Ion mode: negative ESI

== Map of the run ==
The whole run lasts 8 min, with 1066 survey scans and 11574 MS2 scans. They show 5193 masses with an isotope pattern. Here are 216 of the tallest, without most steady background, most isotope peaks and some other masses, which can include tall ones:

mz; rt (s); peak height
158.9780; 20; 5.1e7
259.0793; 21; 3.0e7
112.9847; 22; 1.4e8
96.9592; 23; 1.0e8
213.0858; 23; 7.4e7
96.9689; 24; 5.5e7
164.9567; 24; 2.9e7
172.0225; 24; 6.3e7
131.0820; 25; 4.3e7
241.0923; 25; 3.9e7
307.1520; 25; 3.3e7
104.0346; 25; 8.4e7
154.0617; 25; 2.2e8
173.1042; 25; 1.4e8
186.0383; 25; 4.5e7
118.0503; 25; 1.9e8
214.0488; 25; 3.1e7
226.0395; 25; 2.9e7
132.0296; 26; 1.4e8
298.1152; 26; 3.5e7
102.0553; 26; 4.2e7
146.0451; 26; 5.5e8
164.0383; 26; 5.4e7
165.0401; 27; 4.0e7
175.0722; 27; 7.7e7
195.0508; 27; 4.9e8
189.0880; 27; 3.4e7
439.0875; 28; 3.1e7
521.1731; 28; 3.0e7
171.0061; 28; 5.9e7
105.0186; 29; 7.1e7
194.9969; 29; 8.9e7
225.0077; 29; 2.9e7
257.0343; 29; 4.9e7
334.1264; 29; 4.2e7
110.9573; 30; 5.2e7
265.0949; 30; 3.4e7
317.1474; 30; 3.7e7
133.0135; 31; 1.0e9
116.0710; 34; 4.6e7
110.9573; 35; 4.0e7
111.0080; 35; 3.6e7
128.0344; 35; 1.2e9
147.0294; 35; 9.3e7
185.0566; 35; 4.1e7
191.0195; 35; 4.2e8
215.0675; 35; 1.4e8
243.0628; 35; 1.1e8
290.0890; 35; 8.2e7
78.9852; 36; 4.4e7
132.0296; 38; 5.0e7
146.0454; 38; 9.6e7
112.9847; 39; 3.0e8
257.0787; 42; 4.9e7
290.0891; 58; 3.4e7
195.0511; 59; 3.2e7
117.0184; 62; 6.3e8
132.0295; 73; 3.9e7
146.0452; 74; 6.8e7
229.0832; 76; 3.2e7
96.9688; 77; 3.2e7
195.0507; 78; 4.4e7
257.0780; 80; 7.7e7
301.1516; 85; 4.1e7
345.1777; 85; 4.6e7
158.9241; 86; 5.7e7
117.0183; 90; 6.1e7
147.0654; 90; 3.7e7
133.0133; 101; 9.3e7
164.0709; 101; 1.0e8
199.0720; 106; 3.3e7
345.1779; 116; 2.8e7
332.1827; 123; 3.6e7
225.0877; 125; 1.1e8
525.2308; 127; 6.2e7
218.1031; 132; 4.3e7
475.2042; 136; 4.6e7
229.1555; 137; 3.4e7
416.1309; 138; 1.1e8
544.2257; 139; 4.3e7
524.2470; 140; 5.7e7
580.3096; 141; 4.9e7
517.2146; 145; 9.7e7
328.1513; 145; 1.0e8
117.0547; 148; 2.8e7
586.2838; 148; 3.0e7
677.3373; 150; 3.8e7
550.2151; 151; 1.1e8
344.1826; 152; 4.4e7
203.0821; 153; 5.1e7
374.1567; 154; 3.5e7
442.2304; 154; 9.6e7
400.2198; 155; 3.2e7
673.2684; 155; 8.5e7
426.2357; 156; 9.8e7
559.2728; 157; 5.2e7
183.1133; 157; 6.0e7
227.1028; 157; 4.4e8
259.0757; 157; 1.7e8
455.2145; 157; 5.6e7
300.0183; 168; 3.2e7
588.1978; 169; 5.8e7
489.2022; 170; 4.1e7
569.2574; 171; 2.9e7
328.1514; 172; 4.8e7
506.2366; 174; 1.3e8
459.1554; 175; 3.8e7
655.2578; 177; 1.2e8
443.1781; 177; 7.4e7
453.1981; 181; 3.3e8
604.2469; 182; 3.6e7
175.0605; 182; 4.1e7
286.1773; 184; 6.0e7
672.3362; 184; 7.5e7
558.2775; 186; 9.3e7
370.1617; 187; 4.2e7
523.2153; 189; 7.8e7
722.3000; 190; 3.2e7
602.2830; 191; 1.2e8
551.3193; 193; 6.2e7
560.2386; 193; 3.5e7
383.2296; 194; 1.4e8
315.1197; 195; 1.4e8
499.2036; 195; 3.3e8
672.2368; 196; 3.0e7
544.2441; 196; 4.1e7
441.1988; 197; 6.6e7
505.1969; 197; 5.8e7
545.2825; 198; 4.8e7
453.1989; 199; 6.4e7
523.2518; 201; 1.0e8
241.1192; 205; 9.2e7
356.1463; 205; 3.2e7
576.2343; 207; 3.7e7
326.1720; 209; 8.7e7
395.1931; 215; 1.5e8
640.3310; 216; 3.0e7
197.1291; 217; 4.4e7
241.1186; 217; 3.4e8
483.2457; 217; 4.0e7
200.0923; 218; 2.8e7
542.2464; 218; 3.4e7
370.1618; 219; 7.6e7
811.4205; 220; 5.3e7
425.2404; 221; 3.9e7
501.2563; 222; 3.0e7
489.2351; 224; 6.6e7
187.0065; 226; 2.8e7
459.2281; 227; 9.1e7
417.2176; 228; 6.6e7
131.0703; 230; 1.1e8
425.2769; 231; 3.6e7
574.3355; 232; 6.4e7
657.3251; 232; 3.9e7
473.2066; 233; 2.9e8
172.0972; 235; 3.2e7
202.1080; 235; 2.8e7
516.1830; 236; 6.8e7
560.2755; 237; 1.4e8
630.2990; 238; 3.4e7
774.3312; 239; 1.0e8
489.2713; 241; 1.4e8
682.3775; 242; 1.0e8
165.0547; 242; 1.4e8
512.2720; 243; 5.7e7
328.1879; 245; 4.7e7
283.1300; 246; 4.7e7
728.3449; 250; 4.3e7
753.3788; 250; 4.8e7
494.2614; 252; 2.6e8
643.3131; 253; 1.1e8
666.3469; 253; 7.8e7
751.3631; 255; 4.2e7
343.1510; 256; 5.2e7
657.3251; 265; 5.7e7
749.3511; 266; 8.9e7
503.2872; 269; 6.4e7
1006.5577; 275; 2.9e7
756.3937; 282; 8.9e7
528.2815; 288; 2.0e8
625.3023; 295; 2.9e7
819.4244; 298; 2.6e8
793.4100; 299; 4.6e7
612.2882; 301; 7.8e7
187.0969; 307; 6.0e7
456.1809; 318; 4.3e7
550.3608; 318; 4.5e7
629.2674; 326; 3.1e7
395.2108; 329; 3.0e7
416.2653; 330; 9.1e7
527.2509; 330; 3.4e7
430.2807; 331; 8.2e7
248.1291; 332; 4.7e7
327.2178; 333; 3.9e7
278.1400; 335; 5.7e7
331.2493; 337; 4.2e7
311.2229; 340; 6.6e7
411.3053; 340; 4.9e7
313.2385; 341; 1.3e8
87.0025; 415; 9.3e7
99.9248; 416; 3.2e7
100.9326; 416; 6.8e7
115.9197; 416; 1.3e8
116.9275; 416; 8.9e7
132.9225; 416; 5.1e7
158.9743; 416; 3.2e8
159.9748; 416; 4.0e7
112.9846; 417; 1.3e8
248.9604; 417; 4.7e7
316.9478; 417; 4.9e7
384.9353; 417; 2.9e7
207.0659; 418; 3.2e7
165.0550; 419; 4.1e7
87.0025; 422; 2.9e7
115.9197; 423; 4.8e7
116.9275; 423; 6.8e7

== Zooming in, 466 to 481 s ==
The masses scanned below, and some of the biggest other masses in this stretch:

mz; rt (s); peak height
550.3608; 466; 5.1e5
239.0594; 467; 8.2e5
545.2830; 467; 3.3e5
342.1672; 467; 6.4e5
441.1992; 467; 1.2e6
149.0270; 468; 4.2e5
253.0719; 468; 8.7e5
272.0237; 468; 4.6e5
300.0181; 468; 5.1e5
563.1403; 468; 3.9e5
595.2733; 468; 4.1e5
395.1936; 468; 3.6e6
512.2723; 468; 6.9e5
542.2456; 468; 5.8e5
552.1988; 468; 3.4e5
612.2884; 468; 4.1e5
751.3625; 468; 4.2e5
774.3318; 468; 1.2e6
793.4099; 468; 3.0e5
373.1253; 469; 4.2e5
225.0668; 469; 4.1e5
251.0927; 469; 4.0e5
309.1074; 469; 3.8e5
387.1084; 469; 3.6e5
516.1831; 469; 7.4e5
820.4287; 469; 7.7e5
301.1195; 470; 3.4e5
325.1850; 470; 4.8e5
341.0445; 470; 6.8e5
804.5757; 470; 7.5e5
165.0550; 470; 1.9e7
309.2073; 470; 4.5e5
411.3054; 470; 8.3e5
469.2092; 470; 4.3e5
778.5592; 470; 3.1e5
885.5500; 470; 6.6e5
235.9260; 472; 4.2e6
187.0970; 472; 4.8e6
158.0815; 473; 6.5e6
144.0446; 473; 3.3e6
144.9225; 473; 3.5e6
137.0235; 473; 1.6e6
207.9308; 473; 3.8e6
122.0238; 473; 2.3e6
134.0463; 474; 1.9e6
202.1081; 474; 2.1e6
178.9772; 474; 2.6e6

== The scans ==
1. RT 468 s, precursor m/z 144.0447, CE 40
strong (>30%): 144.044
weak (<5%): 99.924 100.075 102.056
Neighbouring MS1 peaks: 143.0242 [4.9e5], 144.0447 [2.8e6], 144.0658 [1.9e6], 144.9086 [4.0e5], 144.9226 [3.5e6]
Ion formula probably C9H6NO-.

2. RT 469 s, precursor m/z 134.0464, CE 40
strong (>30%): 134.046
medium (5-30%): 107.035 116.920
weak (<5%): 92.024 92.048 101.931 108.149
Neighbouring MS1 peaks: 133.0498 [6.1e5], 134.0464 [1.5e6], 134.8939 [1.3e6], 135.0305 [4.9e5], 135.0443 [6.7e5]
The ion is C5H4N5-. A better scan would help confirm this.
Assigned peaks:
92.024 C4H2N3-
107.035 C4H3N4-
134.046 precursor

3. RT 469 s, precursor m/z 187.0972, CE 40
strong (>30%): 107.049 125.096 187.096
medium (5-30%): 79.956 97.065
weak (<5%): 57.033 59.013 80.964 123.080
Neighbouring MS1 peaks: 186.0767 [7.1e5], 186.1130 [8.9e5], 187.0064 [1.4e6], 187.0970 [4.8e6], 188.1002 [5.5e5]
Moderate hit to Azelaic acid, O=C(O)CCCCCCCC(=O)O; C9H16O4 as [M-H]-. The formula is firmer than the structure. In shorthand, FA 9:1;O2. The spectrum does not separate it from Aspinonene (CC(O)C=CC(O)(CO)C1OC1C). Class: Lipids and lipid-like molecules > Fatty Acyls.
Assigned peaks:
57.033 C3H5O-
97.065 C6H9O-
123.080 C8H11O-
125.096 C8H13O-
187.096 precursor

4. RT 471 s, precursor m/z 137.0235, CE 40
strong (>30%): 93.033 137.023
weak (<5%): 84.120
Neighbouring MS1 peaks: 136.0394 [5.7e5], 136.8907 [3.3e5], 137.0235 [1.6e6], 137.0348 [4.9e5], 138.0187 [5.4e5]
C7H5O3-; most likely C7H6O3 as [M-H]-. No structure assigned. A better scan would help confirm this.
Assigned peaks:
93.033 C6H5O-
137.023 precursor

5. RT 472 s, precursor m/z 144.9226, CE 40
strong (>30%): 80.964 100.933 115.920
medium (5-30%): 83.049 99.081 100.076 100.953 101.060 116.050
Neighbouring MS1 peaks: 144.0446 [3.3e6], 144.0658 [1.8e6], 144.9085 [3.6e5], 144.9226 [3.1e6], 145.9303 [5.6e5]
Likely inorganic or metal-containing ion.

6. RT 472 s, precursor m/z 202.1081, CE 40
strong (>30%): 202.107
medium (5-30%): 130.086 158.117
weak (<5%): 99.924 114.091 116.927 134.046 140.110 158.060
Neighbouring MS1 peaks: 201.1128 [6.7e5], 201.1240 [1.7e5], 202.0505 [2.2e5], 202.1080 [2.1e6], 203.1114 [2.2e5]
The ion is C9H16NO4-. Likely class: Carboxylic acids and derivatives.
Assigned peaks:
114.091 C6H12NO-
130.086 C6H12NO2-
158.117 C8H16NO2-
202.107 precursor

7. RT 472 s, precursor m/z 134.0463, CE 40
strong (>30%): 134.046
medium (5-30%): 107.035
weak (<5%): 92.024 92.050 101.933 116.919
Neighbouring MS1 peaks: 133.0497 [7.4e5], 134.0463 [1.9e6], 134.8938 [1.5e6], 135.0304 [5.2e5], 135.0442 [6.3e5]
The ion is C5H4N5-.
Assigned peaks:
92.024 C4H2N3-
107.035 C4H3N4-
134.046 precursor

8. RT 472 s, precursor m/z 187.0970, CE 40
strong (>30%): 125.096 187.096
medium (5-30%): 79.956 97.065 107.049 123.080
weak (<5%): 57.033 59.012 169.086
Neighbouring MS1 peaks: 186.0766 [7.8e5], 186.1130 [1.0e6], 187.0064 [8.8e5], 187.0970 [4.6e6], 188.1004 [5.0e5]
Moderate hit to Azelaic acid, O=C(O)CCCCCCCC(=O)O; C9H16O4 as [M-H]-. The formula is firmer than the structure. Shorthand FA 9:1;O2. (Fatty Acyls).
Assigned peaks:
57.033 C3H5O-
97.065 C6H9O-
123.080 C8H11O-
125.096 C8H13O-
169.086 C9H13O3-
187.096 precursor

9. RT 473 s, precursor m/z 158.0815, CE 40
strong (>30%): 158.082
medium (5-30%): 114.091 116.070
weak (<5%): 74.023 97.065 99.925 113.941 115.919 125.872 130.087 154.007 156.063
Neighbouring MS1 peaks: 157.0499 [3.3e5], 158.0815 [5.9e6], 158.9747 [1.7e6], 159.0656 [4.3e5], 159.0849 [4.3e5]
The ion is C7H12NO3-. Likely class: Carboxylic acids and derivatives.
Assigned peaks:
74.023 C2H4NO2-
97.065 C6H9O-
114.091 C6H12NO-
116.070 C5H10NO2-
130.087 C6H12NO2-
158.082 precursor

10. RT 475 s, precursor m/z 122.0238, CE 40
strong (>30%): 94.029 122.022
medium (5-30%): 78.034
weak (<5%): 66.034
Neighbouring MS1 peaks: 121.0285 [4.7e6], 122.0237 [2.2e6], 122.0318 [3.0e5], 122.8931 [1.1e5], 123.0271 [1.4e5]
C6H4NO2-; most likely C6H5NO2 as [M-H]-. No structure assigned.
Ranked candidates for C6H5NO2 [M-H]-:
0.24 Isonicotinic acid, O=C(O)c1ccncc1
0.10 nicotinic acid, O=C(O)c1cccnc1
0.10 1,4-dihydrofuro[3,4-b]pyrrol-6-one, O=C1OCc2cc[nH]c21
0.06 2-hydroxy-4-iminocyclohexa-2,5-dien-1-one, N=C1C=CC(=O)C(O)=C1
0.05 1H-pyrrole-2,5-dicarbaldehyde, O=Cc1ccc(C=O)[nH]1
0.45 other
Assigned peaks:
66.034 C4H4N-
78.034 C5H4N-
94.029 C5H4NO-

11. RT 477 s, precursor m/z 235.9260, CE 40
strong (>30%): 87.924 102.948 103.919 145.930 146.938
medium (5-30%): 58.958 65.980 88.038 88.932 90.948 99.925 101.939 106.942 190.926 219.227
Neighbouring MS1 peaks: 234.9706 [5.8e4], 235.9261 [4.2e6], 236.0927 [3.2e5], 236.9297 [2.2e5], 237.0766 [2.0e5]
Likely inorganic or metal-containing ion.

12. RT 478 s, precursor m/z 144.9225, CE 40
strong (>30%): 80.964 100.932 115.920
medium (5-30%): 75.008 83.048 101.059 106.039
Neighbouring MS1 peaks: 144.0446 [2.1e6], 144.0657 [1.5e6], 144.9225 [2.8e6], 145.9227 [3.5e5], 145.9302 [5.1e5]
Likely inorganic or metal-containing ion.

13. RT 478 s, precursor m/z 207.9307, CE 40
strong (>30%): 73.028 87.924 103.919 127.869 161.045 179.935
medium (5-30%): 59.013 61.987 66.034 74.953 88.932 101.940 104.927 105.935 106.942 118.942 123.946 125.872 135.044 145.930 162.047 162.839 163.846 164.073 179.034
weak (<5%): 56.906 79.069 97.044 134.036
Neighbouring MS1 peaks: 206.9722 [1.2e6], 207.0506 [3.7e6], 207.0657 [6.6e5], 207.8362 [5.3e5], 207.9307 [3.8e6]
Precursor loses CO to 179.935.

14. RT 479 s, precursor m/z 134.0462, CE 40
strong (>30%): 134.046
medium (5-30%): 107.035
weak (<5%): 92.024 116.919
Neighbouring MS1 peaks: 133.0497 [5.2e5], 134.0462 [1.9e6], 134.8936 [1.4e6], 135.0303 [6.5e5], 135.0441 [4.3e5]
The ion is C5H4N5-. A better scan would help confirm this.
Assigned peaks:
92.024 C4H2N3-
107.035 C4H3N4-
134.046 precursor

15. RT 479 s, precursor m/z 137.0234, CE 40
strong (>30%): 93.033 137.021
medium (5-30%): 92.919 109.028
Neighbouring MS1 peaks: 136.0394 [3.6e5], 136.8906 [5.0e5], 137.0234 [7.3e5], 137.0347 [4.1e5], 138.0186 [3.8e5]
The ion is C7H5O3-.
Assigned peaks:
93.033 C6H5O-
109.028 C6H5O2-

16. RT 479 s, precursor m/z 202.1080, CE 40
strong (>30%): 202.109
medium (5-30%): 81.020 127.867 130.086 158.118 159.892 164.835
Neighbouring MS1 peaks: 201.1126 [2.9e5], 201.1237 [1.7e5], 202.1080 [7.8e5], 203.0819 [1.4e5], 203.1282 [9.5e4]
The ion is C9H16NO4-. Likely class: Carboxylic acids and derivatives.
Assigned peaks:
130.086 C6H12NO2-
158.118 C8H16NO2-
202.109 precursor

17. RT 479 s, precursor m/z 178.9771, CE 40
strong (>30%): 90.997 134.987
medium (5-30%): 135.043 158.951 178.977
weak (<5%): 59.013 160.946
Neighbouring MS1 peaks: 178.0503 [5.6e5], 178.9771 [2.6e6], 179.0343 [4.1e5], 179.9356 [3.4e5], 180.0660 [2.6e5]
Likely inorganic or metal-containing ion.

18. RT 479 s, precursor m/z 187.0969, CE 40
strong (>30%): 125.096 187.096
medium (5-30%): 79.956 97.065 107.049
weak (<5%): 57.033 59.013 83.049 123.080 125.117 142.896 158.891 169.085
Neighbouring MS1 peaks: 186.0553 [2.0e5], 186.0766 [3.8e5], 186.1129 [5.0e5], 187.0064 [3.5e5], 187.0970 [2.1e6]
Tentative: Azelaic acid (C9H16O4, [M-H]-), O=C(O)CCCCCCCC(=O)O, or a close isomer. Shorthand FA 9:1;O2. (Lipids and lipid-like molecules > Fatty Acyls).
Assigned peaks:
57.033 C3H5O-
83.049 C5H7O-
97.065 C6H9O-
123.080 C8H11O-
125.096 C8H13O-
169.085 C9H13O3-
187.096 precursor

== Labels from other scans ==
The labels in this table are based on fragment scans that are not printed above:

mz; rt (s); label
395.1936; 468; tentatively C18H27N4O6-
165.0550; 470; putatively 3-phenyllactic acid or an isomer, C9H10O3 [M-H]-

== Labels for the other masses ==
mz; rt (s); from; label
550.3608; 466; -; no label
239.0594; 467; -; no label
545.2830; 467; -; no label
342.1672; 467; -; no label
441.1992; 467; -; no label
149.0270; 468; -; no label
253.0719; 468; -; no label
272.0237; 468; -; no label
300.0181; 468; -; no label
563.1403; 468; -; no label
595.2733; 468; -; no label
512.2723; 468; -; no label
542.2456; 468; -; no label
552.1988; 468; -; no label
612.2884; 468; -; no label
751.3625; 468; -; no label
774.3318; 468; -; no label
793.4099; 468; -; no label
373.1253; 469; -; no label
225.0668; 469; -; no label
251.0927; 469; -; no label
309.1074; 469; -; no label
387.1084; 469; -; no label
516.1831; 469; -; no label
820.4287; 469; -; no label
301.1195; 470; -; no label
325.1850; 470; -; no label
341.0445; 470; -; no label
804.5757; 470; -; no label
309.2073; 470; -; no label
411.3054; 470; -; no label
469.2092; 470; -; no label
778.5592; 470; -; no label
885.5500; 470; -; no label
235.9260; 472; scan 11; probably an inorganic or metal-containing ion
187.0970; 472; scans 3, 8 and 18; tentatively Azelaic acid or an isomer, C9H16O4 [M-H]-
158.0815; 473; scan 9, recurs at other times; C7H12NO3- (perhaps background, or a peak's tail)
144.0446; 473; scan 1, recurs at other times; tentatively C9H6NO- (perhaps background, or a peak's tail)
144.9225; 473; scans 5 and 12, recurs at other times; probably an inorganic or metal-containing ion (perhaps background, or a peak's tail)
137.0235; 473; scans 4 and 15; probably C7H6O3 [M-H]-
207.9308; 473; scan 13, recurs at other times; no label (perhaps background, or a peak's tail)
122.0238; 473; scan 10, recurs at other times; probably C6H5NO2 [M-H]- (perhaps background, or a peak's tail)
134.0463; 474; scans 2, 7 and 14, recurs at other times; probably C5H4N5- (perhaps background, or a peak's tail)
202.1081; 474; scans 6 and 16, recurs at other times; C9H16NO4- (perhaps background, or a peak's tail)
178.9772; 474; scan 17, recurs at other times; probably an inorganic or metal-containing ion (perhaps background, or a peak's tail)